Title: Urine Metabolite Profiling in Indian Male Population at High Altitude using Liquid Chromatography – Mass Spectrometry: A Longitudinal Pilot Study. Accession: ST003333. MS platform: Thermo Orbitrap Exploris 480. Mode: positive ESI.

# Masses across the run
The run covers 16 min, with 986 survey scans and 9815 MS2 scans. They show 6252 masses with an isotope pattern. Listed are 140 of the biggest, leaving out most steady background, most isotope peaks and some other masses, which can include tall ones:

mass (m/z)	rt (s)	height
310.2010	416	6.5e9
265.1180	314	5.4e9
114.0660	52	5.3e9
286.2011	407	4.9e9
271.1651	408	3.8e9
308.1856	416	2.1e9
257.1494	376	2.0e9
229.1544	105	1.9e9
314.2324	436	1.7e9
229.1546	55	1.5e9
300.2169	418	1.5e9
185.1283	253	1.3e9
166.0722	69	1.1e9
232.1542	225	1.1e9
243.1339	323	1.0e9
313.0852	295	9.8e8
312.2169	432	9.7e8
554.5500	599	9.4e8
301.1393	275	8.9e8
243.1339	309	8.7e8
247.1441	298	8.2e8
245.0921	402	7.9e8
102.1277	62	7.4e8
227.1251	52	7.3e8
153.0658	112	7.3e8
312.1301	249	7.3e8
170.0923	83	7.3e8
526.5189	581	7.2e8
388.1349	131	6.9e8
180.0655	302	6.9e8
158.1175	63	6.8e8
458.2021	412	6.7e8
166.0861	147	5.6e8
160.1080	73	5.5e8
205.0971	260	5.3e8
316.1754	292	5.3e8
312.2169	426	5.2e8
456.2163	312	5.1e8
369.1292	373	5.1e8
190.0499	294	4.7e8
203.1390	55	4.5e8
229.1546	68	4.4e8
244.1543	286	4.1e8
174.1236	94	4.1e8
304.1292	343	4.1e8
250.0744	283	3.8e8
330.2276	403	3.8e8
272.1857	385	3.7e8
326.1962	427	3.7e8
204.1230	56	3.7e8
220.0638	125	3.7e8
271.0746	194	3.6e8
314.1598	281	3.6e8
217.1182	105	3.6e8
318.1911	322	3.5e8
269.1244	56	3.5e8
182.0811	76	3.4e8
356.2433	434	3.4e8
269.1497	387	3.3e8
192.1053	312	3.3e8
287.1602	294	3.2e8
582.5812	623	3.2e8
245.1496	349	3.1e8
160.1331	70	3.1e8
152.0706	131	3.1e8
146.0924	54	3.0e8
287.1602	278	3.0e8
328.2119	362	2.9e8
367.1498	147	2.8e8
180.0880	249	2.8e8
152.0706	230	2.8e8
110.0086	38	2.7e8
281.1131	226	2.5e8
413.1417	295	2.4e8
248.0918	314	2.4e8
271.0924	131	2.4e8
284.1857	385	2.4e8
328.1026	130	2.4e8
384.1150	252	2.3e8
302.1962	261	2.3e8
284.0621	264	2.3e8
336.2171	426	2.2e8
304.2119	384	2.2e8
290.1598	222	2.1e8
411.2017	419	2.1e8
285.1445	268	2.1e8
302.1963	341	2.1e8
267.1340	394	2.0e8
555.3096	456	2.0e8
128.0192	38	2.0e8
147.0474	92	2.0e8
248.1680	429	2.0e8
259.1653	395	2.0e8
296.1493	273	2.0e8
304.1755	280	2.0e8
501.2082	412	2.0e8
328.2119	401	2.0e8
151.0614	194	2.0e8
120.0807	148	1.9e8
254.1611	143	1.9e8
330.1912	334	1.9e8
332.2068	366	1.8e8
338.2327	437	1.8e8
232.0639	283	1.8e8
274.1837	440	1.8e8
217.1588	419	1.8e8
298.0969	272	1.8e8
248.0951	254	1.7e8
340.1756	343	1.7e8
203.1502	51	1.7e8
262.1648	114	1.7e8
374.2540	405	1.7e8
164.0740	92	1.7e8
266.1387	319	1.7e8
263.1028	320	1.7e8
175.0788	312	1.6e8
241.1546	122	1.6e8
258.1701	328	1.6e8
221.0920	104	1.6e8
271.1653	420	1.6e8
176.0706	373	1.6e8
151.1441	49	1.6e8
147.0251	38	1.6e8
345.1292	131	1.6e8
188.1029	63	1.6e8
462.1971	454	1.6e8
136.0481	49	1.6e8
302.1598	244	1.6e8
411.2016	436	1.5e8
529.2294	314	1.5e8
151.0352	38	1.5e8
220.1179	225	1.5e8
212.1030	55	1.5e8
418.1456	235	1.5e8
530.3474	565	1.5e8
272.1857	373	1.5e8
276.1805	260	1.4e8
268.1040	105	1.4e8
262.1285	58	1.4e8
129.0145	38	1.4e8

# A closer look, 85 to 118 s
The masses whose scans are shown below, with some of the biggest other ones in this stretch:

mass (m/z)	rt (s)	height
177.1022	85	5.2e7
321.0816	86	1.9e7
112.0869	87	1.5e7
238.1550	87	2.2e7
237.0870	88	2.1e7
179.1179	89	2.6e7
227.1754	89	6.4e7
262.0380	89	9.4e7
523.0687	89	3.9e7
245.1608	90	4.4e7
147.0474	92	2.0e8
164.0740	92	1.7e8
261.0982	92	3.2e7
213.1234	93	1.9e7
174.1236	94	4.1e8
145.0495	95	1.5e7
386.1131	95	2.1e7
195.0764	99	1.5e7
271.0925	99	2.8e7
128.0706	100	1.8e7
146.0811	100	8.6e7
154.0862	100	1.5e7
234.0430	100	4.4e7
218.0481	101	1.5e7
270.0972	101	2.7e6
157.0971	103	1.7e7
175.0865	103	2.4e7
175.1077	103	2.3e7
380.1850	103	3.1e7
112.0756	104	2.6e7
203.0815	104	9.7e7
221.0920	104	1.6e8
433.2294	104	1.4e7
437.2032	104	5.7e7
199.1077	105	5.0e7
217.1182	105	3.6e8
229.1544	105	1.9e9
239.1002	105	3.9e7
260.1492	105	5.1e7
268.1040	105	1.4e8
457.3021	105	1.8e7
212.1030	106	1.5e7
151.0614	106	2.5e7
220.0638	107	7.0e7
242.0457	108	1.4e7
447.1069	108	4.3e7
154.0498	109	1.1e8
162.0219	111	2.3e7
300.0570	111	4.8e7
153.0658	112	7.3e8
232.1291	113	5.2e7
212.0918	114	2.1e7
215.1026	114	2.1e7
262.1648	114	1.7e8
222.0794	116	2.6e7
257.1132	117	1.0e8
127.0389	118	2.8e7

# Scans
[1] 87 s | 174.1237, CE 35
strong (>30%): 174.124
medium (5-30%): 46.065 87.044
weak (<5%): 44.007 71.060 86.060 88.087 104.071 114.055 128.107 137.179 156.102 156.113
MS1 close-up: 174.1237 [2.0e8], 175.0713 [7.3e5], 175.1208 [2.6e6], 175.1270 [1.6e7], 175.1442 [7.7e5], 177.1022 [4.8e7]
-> Ion C7H16N3O2+, likely [M+H]+ of C7H15N3O2; structure open.
Candidates for C7H15N3O2 [M+H]+, with the chance of each: 4-[[amino(dimethylamino)methylidene]amino]butanoic acid, CN(C)C(N)=NCCCC(=O)O (0.48); something else (0.52)
Peak formulas, by exact mass: m/z 174.124 C7H16N3O2+ (precursor); m/z 156.113 C7H14N3O+; m/z 104.071 C4H10NO2+; m/z 88.087 C3H10N3+; m/z 87.044 C4H7O2+; m/z 86.060 C4H8NO+; m/z 71.060 C3H7N2+; m/z 46.065 C2H8N+

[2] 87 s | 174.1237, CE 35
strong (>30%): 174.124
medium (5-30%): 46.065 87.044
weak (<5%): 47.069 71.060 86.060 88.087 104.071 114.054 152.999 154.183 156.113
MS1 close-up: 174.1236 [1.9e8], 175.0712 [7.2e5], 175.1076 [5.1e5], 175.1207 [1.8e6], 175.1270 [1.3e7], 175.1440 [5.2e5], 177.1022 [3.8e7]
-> Ion C7H16N3O2+, likely [M+H]+ of C7H15N3O2; structure open.
Candidates for C7H15N3O2 [M+H]+, with the chance of each: 4-[[amino(dimethylamino)methylidene]amino]butanoic acid, CN(C)C(N)=NCCCC(=O)O (0.48); something else (0.52)
Peak formulas, by exact mass: m/z 174.124 C7H16N3O2+ (precursor); m/z 114.054 C5H8NO2+; m/z 104.071 C4H10NO2+; m/z 88.087 C3H10N3+; m/z 87.044 C4H7O2+; m/z 86.060 C4H8NO+; m/z 71.060 C3H7N2+; m/z 46.065 C2H8N+

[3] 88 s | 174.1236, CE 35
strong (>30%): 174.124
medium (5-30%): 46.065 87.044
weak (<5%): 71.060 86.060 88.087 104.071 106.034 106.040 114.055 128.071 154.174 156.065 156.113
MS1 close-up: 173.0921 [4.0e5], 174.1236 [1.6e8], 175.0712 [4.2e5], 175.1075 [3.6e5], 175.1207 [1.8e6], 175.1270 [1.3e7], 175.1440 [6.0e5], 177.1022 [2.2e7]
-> Ion C7H16N3O2+, likely [M+H]+ of C7H15N3O2; structure open.
Candidates for C7H15N3O2 [M+H]+, with the chance of each: 4-[[amino(dimethylamino)methylidene]amino]butanoic acid, CN(C)C(N)=NCCCC(=O)O (0.48); something else (0.52)
Peak formulas, by exact mass: m/z 174.124 C7H16N3O2+ (precursor); m/z 128.071 C6H10NO2+; m/z 114.055 C5H8NO2+; m/z 104.071 C4H10NO2+; m/z 88.087 C3H10N3+; m/z 87.044 C4H7O2+; m/z 86.060 C4H8NO+; m/z 71.060 C3H7N2+; m/z 46.065 C2H8N+

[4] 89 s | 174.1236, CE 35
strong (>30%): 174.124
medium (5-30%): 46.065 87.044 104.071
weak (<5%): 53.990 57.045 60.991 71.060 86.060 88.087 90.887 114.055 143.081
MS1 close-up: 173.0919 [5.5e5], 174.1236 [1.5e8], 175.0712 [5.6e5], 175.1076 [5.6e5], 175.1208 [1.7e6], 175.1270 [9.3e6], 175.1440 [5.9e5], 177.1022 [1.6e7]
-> Ion C7H16N3O2+, likely [M+H]+ of C7H15N3O2; structure open.
Candidates for C7H15N3O2 [M+H]+, with the chance of each: CN=C(NC)NCCCC(=O)O (in silico) (0.21); something else (0.79)
Peak formulas, by exact mass: m/z 174.124 C7H16N3O2+ (precursor); m/z 143.081 C6H11N2O2+; m/z 114.055 C5H8NO2+; m/z 104.071 C4H10NO2+; m/z 88.087 C3H10N3+; m/z 87.044 C4H7O2+; m/z 86.060 C4H8NO+; m/z 71.060 C3H7N2+; m/z 57.045 C2H5N2+; m/z 46.065 C2H8N+

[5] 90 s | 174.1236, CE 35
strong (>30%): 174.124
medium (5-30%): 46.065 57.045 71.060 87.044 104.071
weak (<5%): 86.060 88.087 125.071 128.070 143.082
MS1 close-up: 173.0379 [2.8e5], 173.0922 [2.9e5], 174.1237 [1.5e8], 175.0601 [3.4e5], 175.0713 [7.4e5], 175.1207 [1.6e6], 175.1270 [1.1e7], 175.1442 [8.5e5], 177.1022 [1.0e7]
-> Ion C7H16N3O2+, likely [M+H]+ of C7H15N3O2; structure open.
Candidates for C7H15N3O2 [M+H]+, with the chance of each: CN=C(NC)NCCCC(=O)O (in silico) (0.21); something else (0.79)
Peak formulas, by exact mass: m/z 174.124 C7H16N3O2+ (precursor); m/z 143.082 C6H11N2O2+; m/z 128.070 C6H10NO2+; m/z 125.071 C6H9N2O+; m/z 104.071 C4H10NO2+; m/z 88.087 C3H10N3+; m/z 87.044 C4H7O2+; m/z 86.060 C4H8NO+; m/z 71.060 C3H7N2+; m/z 57.045 C2H5N2+; m/z 46.065 C2H8N+

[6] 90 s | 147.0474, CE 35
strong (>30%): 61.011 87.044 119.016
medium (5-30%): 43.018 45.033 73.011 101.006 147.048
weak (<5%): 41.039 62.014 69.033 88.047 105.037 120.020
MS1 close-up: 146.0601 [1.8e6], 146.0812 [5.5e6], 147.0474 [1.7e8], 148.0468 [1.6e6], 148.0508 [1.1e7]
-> Ion formula probably C6H11O2S+.
Peak formulas, by exact mass: m/z 147.048 C6H11O2S+ (precursor); m/z 119.016 C4H7O2S+; m/z 101.006 C4H5OS+; m/z 87.044 C4H7O2+; m/z 73.011 C3H5S+; m/z 61.011 C2H5S+; m/z 45.033 C2H5O+; m/z 43.018 C2H3O+

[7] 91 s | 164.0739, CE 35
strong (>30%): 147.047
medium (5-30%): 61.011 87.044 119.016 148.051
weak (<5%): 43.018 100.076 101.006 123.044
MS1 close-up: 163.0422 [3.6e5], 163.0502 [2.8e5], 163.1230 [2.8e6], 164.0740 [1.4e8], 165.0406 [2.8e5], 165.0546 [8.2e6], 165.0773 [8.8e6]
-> The ion is C6H14NO2S+. Class: Carboxylic acids and derivatives.
Peak formulas, by exact mass: m/z 147.047 C6H11O2S+; m/z 119.016 C4H7O2S+; m/z 87.044 C4H7O2+; m/z 61.011 C2H5S+

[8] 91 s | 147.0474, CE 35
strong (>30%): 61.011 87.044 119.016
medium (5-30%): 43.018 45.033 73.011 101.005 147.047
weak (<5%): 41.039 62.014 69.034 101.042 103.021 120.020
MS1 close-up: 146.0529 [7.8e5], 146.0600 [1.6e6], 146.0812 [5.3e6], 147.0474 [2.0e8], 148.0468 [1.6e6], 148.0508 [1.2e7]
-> Comes out with scan 7, which has this ion among its fragments, so it may be a piece broken off in the ion source. Without that clue: Ion formula probably C6H11O2S+.
Peak formulas, by exact mass: m/z 147.047 C6H11O2S+ (precursor); m/z 119.016 C4H7O2S+; m/z 101.005 C4H5OS+; m/z 87.044 C4H7O2+; m/z 73.011 C3H5S+; m/z 61.011 C2H5S+; m/z 45.033 C2H5O+; m/z 43.018 C2H3O+; m/z 41.039 C3H5+

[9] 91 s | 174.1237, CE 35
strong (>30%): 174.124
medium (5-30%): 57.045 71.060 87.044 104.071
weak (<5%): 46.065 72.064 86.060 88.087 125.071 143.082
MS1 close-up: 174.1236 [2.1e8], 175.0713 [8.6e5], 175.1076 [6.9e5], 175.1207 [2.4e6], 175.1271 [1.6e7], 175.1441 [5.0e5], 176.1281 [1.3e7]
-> Ion C7H16N3O2+, likely [M+H]+ of C7H15N3O2; structure open. Class: Carboxylic acids and derivatives.
Candidates for C7H15N3O2 [M+H]+, with the chance of each: CN=C(NC)NCCCC(=O)O (in silico) (0.21); something else (0.79)
Peak formulas, by exact mass: m/z 174.124 C7H16N3O2+ (precursor); m/z 143.082 C6H11N2O2+; m/z 125.071 C6H9N2O+; m/z 104.071 C4H10NO2+; m/z 88.087 C3H10N3+; m/z 87.044 C4H7O2+; m/z 86.060 C4H8NO+; m/z 71.060 C3H7N2+; m/z 57.045 C2H5N2+; m/z 46.065 C2H8N+

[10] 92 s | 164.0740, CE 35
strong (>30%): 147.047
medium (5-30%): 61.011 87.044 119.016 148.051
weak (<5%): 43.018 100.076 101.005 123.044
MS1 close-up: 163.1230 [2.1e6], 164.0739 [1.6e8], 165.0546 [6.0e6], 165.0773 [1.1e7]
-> The ion is C6H14NO2S+.
Peak formulas, by exact mass: m/z 147.047 C6H11O2S+; m/z 119.016 C4H7O2S+; m/z 101.005 C4H5OS+; m/z 87.044 C4H7O2+; m/z 61.011 C2H5S+

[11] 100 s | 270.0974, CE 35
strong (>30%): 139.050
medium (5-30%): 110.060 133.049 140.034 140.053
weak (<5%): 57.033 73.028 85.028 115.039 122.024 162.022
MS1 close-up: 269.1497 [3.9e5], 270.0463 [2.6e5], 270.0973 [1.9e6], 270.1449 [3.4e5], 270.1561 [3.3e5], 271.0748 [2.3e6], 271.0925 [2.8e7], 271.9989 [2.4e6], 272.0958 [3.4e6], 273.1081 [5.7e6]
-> By mass alone: 140.034 C6H6NO3+, 139.050 C6H7N2O2+, 133.049 C5H9O4+, 110.060 C6H8NO+. No confident formula. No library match.

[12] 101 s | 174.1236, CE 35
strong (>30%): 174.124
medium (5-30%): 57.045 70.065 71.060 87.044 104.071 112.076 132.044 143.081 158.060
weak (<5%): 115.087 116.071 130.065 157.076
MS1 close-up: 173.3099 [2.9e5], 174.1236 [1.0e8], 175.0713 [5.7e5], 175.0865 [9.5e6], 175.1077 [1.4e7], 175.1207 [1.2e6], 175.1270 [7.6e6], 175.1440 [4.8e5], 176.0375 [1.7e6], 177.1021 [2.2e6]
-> Ion C7H16N3O2+, likely [M+H]+ of C7H15N3O2; structure open.
Candidates for C7H15N3O2 [M+H]+, with the chance of each: CN=C(NC)NCCCC(=O)O (in silico) (0.20); something else (0.80)
Peak formulas, by exact mass: m/z 174.124 C7H16N3O2+ (precursor); m/z 143.081 C6H11N2O2+; m/z 116.071 C5H10NO2+; m/z 115.087 C5H11N2O+; m/z 112.076 C6H10NO+; m/z 104.071 C4H10NO2+; m/z 87.044 C4H7O2+; m/z 71.060 C3H7N2+; m/z 70.065 C4H8N+; m/z 57.045 C2H5N2+

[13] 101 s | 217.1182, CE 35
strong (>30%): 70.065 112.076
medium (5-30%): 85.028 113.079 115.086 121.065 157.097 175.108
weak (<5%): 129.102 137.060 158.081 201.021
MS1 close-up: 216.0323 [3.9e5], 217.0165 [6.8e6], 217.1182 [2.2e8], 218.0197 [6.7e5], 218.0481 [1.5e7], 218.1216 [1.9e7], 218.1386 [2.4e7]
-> Putatively 2,5-Bis(acetylamino)pentanoic acid (C9H16N2O4, [M+H]+): CC(=O)NCCCC(NC(C)=O)C(=O)O Isomers are not excluded.
Peak formulas, by exact mass: m/z 175.108 C7H15N2O3+; m/z 158.081 C7H12NO3+; m/z 157.097 C7H13N2O2+; m/z 129.102 C6H13N2O+; m/z 121.065 C8H9O+; m/z 115.086 C5H11N2O+; m/z 112.076 C6H10NO+; m/z 85.028 C4H5O2+; m/z 70.065 C4H8N+

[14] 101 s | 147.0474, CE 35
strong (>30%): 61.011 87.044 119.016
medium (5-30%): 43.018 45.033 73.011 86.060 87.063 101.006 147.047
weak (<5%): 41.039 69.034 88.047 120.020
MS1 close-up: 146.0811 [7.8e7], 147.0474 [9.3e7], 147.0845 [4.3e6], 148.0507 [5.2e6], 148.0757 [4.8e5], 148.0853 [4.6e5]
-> Comes out with scan 7, which has this ion among its fragments, so it may be a piece formed before the scan. Going by this scan only: Ion formula probably C6H11O2S+.
Peak formulas, by exact mass: m/z 147.047 C6H11O2S+ (precursor); m/z 119.016 C4H7O2S+; m/z 101.006 C4H5OS+; m/z 87.044 C4H7O2+; m/z 73.011 C3H5S+; m/z 69.034 C4H5O+; m/z 61.011 C2H5S+; m/z 45.033 C2H5O+; m/z 43.018 C2H3O+

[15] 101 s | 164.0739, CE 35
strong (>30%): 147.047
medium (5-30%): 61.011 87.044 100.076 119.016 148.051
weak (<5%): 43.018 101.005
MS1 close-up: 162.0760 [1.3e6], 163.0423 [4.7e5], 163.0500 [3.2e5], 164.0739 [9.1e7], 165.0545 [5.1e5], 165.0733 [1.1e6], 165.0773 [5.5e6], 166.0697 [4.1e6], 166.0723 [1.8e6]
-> The ion is C6H14NO2S+. Class: Carboxylic acids and derivatives.
Peak formulas, by exact mass: m/z 147.047 C6H11O2S+; m/z 119.016 C4H7O2S+; m/z 100.076 C5H10NO+; m/z 87.044 C4H7O2+; m/z 61.011 C2H5S+

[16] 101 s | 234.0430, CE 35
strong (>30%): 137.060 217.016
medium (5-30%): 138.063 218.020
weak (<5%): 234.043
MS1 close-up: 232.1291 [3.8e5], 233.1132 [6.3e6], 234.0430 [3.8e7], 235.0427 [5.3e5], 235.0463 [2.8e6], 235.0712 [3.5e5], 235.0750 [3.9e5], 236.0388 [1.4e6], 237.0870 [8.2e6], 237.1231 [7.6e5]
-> The ion is C8H12NO5S+. Class: Organic sulfuric acids and derivatives.
Peak formulas, by exact mass: m/z 234.043 C8H12NO5S+ (precursor); m/z 217.016 C8H9O5S+; m/z 137.060 C8H9O2+

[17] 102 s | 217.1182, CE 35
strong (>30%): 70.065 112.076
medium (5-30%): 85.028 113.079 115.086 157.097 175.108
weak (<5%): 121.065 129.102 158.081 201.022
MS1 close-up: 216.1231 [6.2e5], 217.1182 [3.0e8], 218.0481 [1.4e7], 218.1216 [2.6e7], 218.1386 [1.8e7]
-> C9H16N2O4, seen as [M+H]+. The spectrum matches 2,5-Bis(acetylamino)pentanoic acid, CC(=O)NCCCC(NC(C)=O)C(=O)O (MSI level 2).
Peak formulas, by exact mass: m/z 175.108 C7H15N2O3+; m/z 158.081 C7H12NO3+; m/z 157.097 C7H13N2O2+; m/z 129.102 C6H13N2O+; m/z 121.065 C8H9O+; m/z 115.086 C5H11N2O+; m/z 112.076 C6H10NO+; m/z 85.028 C4H5O2+; m/z 70.065 C4H8N+

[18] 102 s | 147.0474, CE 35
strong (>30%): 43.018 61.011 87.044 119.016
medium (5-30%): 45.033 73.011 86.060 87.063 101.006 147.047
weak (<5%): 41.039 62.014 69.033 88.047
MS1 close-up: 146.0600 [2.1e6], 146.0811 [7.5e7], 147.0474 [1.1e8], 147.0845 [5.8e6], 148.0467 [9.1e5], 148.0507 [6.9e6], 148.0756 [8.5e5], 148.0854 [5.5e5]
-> Elutes with scan 7, which has this ion among its fragments, so it may be a piece formed before the scan. From this scan alone: Ion formula probably C6H11O2S+.
Peak formulas, by exact mass: m/z 147.047 C6H11O2S+ (precursor); m/z 119.016 C4H7O2S+; m/z 101.006 C4H5OS+; m/z 87.044 C4H7O2+; m/z 73.011 C3H5S+; m/z 61.011 C2H5S+; m/z 45.033 C2H5O+; m/z 43.018 C2H3O+

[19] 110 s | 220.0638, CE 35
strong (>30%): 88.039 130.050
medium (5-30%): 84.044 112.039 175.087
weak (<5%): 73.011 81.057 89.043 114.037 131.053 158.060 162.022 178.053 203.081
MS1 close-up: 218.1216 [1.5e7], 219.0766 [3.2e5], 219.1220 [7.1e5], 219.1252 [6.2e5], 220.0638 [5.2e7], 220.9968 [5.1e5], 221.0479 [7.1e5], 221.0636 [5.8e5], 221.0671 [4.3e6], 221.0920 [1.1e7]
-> Ion C8H14NO4S+, likely [M+H]+ of C8H13NO4S; structure open. Class: Carboxylic acids and derivatives.
Candidates for C8H13NO4S [M+H]+, with the chance of each: N-acetyl-S-(1Z)-propenyl-cysteine-sulfoxide, CC=CS(=O)CC(NC(C)=O)C(=O)O (0.19); something else (0.81)
Peak formulas, by exact mass: m/z 178.053 C6H12NO3S+; m/z 130.050 C5H8NO3+; m/z 112.039 C5H6NO2+; m/z 88.039 C3H6NO2+; m/z 84.044 C4H6NO+

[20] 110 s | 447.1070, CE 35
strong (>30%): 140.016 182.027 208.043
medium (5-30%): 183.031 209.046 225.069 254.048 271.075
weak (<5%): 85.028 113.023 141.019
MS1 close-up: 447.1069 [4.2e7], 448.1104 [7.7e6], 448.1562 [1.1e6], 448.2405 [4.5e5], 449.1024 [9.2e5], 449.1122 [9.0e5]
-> Ion C17H23N2O10S+, likely [M+H]+ of C17H22N2O10S; structure open.
Candidates for C17H22N2O10S [M+H]+, with the chance of each: CC(=O)Nc1ccc(OC2OC(C(=O)O)C(O)C(O)C2O)c(SCC(N)C(=O)O)c1 (in silico) (0.09); CC(=O)Nc1ccc(O)c(SCC(N)C(=O)OC2OC(C(=O)O)C(O)C(O)C2O)c1 (in silico) (0.03); something else (0.88)
Peak formulas, by exact mass: m/z 271.075 C11H15N2O4S+; m/z 254.048 C11H12NO4S+; m/z 225.069 C10H13N2O2S+; m/z 208.043 C10H10NO2S+; m/z 182.027 C8H8NO2S+; m/z 140.016 C6H6NOS+

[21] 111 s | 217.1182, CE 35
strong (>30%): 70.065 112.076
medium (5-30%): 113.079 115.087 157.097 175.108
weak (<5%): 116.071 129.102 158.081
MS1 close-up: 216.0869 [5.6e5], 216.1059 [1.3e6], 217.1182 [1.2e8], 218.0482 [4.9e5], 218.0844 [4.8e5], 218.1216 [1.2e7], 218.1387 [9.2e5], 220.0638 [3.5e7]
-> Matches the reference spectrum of 2,5-Bis(acetylamino)pentanoic acid. Formula C9H16N2O4, ion [M+H]+, structure CC(=O)NCCCC(NC(C)=O)C(=O)O.
Peak formulas, by exact mass: m/z 175.108 C7H15N2O3+; m/z 158.081 C7H12NO3+; m/z 157.097 C7H13N2O2+; m/z 129.102 C6H13N2O+; m/z 116.071 C5H10NO2+; m/z 115.087 C5H11N2O+; m/z 112.076 C6H10NO+; m/z 70.065 C4H8N+

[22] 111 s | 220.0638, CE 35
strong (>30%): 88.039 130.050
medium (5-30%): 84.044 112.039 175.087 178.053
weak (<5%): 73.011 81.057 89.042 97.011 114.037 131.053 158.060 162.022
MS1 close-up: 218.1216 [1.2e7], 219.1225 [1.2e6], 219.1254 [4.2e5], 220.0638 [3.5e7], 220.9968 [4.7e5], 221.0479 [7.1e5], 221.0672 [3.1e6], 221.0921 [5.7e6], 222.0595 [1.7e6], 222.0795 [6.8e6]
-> Ion C8H14NO4S+, likely [M+H]+ of C8H13NO4S; structure open.
Candidates for C8H13NO4S [M+H]+, with the chance of each: N-acetyl-S-(1Z)-propenyl-cysteine-sulfoxide, CC=CS(=O)CC(NC(C)=O)C(=O)O (0.19); something else (0.81)
Peak formulas, by exact mass: m/z 178.053 C6H12NO3S+; m/z 130.050 C5H8NO3+; m/z 112.039 C5H6NO2+; m/z 88.039 C3H6NO2+; m/z 84.044 C4H6NO+

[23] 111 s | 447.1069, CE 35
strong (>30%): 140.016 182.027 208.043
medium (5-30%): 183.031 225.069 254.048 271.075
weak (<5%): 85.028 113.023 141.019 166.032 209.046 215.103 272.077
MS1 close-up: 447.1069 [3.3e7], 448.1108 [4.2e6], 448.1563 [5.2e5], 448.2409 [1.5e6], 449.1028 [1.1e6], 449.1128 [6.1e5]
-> Ion C17H23N2O10S+, likely [M+H]+ of C17H22N2O10S; structure open. Class: Carboxylic acids and derivatives.
Candidates for C17H22N2O10S [M+H]+, with the chance of each: CC(=O)Nc1ccc(OC2OC(C(=O)O)C(O)C(O)C2O)c(SCC(N)C(=O)O)c1 (in silico) (0.09); CC(=O)Nc1ccc(O)c(SCC(N)C(=O)OC2OC(C(=O)O)C(O)C(O)C2O)c1 (in silico) (0.03); something else (0.88)
Peak formulas, by exact mass: m/z 271.075 C11H15N2O4S+; m/z 254.048 C11H12NO4S+; m/z 225.069 C10H13N2O2S+; m/z 208.043 C10H10NO2S+; m/z 182.027 C8H8NO2S+; m/z 140.016 C6H6NOS+; m/z 85.028 C4H5O2+

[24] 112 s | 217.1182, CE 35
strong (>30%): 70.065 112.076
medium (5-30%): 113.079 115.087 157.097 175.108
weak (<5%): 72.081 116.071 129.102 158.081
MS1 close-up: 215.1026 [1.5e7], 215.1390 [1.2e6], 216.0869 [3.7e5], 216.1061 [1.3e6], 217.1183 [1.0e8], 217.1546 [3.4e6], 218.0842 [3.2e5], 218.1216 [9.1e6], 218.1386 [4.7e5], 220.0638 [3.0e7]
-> 2,5-Bis(acetylamino)pentanoic acid, C9H16N2O4, [M+H]+, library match (level 2). SMILES CC(=O)NCCCC(NC(C)=O)C(=O)O Stereochemistry is not determined.
Peak formulas, by exact mass: m/z 175.108 C7H15N2O3+; m/z 158.081 C7H12NO3+; m/z 157.097 C7H13N2O2+; m/z 129.102 C6H13N2O+; m/z 116.071 C5H10NO2+; m/z 115.087 C5H11N2O+; m/z 112.076 C6H10NO+; m/z 72.081 C4H10N+; m/z 70.065 C4H8N+

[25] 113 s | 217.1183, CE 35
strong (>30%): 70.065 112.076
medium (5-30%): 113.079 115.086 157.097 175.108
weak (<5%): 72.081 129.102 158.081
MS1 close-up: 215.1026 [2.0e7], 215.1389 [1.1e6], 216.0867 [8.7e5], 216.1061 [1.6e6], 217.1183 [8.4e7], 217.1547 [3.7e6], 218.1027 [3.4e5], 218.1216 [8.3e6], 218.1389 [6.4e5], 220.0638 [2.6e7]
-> Neutral formula C9H16N2O4 ([M+H]+); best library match 2,5-Bis(acetylamino)pentanoic acid, SMILES CC(=O)NCCCC(NC(C)=O)C(=O)O. Regioisomers cannot be ruled out by MS2.
Peak formulas, by exact mass: m/z 175.108 C7H15N2O3+; m/z 158.081 C7H12NO3+; m/z 157.097 C7H13N2O2+; m/z 129.102 C6H13N2O+; m/z 115.086 C5H11N2O+; m/z 112.076 C6H10NO+; m/z 72.081 C4H10N+; m/z 70.065 C4H8N+

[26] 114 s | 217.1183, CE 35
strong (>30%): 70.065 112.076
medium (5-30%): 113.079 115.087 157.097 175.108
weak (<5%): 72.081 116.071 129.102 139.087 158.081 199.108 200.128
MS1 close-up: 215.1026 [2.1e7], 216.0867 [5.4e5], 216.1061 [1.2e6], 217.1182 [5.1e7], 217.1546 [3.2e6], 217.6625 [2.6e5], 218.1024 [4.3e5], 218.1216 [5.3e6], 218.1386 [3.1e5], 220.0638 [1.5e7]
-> [M+H]+ of 2,5-Bis(acetylamino)pentanoic acid (C9H16N2O4); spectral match. CC(=O)NCCCC(NC(C)=O)C(=O)O.
Peak formulas, by exact mass: m/z 199.108 C9H15N2O3+; m/z 175.108 C7H15N2O3+; m/z 158.081 C7H12NO3+; m/z 157.097 C7H13N2O2+; m/z 139.087 C7H11N2O+; m/z 129.102 C6H13N2O+; m/z 116.071 C5H10NO2+; m/z 115.087 C5H11N2O+; m/z 112.076 C6H10NO+; m/z 72.081 C4H10N+; m/z 70.065 C4H8N+

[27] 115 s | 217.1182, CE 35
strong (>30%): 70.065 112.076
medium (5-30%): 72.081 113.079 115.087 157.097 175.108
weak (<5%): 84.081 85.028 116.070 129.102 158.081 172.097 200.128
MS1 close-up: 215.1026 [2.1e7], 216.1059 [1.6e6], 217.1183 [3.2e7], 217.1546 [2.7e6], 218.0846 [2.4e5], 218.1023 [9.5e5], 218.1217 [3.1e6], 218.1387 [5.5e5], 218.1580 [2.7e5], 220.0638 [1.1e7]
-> Level 2: 2,5-Bis(acetylamino)pentanoic acid | C9H16N2O4 | [M+H]+ | CC(=O)NCCCC(NC(C)=O)C(=O)O.
Peak formulas, by exact mass: m/z 175.108 C7H15N2O3+; m/z 158.081 C7H12NO3+; m/z 157.097 C7H13N2O2+; m/z 129.102 C6H13N2O+; m/z 116.070 C5H10NO2+; m/z 115.087 C5H11N2O+; m/z 112.076 C6H10NO+; m/z 85.028 C4H5O2+; m/z 84.081 C5H10N+; m/z 72.081 C4H10N+; m/z 70.065 C4H8N+

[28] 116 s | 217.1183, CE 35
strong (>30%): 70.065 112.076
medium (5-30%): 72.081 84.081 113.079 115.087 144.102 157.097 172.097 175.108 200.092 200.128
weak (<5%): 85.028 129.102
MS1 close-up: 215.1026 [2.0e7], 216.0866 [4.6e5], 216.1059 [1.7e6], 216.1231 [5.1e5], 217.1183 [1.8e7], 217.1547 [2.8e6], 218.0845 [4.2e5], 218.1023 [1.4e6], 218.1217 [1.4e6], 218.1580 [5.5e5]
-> The ion is C9H17N2O4+. Class: Carboxylic acids and derivatives.
Peak formulas, by exact mass: m/z 200.092 C9H14NO4+; m/z 175.108 C7H15N2O3+; m/z 172.097 C8H14NO3+; m/z 157.097 C7H13N2O2+; m/z 144.102 C7H14NO2+; m/z 129.102 C6H13N2O+; m/z 115.087 C5H11N2O+; m/z 112.076 C6H10NO+; m/z 85.028 C4H5O2+; m/z 84.081 C5H10N+; m/z 72.081 C4H10N+; m/z 70.065 C4H8N+

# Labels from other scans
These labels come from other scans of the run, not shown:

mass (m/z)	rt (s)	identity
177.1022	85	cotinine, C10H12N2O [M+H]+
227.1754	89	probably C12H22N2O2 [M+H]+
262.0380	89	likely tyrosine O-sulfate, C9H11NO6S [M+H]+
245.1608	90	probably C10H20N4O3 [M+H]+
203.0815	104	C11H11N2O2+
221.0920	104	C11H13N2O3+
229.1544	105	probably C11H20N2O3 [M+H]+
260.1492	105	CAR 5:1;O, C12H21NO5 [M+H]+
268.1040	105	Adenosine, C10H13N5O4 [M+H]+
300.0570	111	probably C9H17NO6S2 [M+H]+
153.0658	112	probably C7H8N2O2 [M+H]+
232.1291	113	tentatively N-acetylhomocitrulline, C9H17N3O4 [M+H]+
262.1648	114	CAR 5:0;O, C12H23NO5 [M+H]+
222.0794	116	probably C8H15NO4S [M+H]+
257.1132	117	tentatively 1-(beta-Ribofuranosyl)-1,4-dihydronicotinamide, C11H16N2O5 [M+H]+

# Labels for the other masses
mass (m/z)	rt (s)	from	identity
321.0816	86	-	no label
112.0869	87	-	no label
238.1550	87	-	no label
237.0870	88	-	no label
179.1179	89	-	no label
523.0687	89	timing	probably [2M+H]+ of the molecule that gives 262.0380 (likely tyrosine O-sulfate)
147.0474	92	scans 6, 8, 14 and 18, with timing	C6H11O2S+, probably an in-source fragment of the molecule that gives 164.0740 (C6H14NO2S+)
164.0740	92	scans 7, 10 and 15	C6H14NO2S+
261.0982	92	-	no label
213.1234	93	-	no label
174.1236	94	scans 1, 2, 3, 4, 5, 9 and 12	probably C7H15N3O2 [M+H]+
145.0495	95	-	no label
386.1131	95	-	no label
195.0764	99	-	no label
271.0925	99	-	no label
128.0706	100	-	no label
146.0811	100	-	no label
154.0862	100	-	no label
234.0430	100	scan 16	C8H12NO5S+
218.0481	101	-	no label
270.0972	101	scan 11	no label
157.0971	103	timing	probably an in-source fragment of the molecule that gives 217.1182 (putatively 2,5-Bis(acetylamino)pentanoic acid)
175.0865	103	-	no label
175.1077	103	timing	probably an in-source fragment of the molecule that gives 217.1182 (putatively 2,5-Bis(acetylamino)pentanoic acid)
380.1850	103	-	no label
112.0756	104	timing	probably an in-source fragment of the molecule that gives 217.1182 (putatively 2,5-Bis(acetylamino)pentanoic acid)
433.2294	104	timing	probably [2M+H]+ of the molecule that gives 217.1182 (putatively 2,5-Bis(acetylamino)pentanoic acid)
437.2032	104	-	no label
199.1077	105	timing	probably [M+H-H2O]+ of the molecule that gives 217.1182 (putatively 2,5-Bis(acetylamino)pentanoic acid)
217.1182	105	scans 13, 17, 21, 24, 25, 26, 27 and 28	putatively 2,5-Bis(acetylamino)pentanoic acid, C9H16N2O4 [M+H]+
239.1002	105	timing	probably [M+Na]+ of the molecule that gives 217.1182 (putatively 2,5-Bis(acetylamino)pentanoic acid)
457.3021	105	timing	probably [2M+H]+ of the molecule that gives 229.1544 (C11H20N2O3)
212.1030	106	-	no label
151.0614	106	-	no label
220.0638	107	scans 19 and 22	probably C8H13NO4S [M+H]+
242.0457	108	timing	probably [M+Na]+ of the molecule that gives 220.0638 (C8H13NO4S)
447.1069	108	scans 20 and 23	probably C17H22N2O10S [M+H]+
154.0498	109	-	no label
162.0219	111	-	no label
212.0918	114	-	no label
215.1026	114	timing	probably [M+H-NH3]+ of the molecule that gives 232.1291 (tentatively N-acetylhomocitrulline)
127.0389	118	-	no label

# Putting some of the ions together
- At 89 s, 2 masses probably come from one molecule, likely tyrosine O-sulfate (C9H11NO6S): 262.0380 [M+H]+ and 523.0687 [2M+H]+.
- At 105 s, 7 masses probably come from one molecule, putatively 2,5-Bis(acetylamino)pentanoic acid (C9H16N2O4): 217.1182 [M+H]+, 239.1002 [M+Na]+, 199.1077 [M+H-H2O]+, 433.2294 [2M+H]+, 112.0756 fragment, 157.0971 fragment and 175.1077 fragment.
- At 105 s, 2 masses probably come from one molecule, C11H20N2O3: 229.1544 [M+H]+ and 457.3021 [2M+H]+.
- At 107 s, 2 masses probably come from one molecule, C8H13NO4S: 220.0638 [M+H]+ and 242.0457 [M+Na]+.
- At 113 s, 2 masses probably come from one molecule, tentatively N-acetylhomocitrulline (C9H17N3O4): 232.1291 [M+H]+ and 215.1026 [M+H-NH3]+.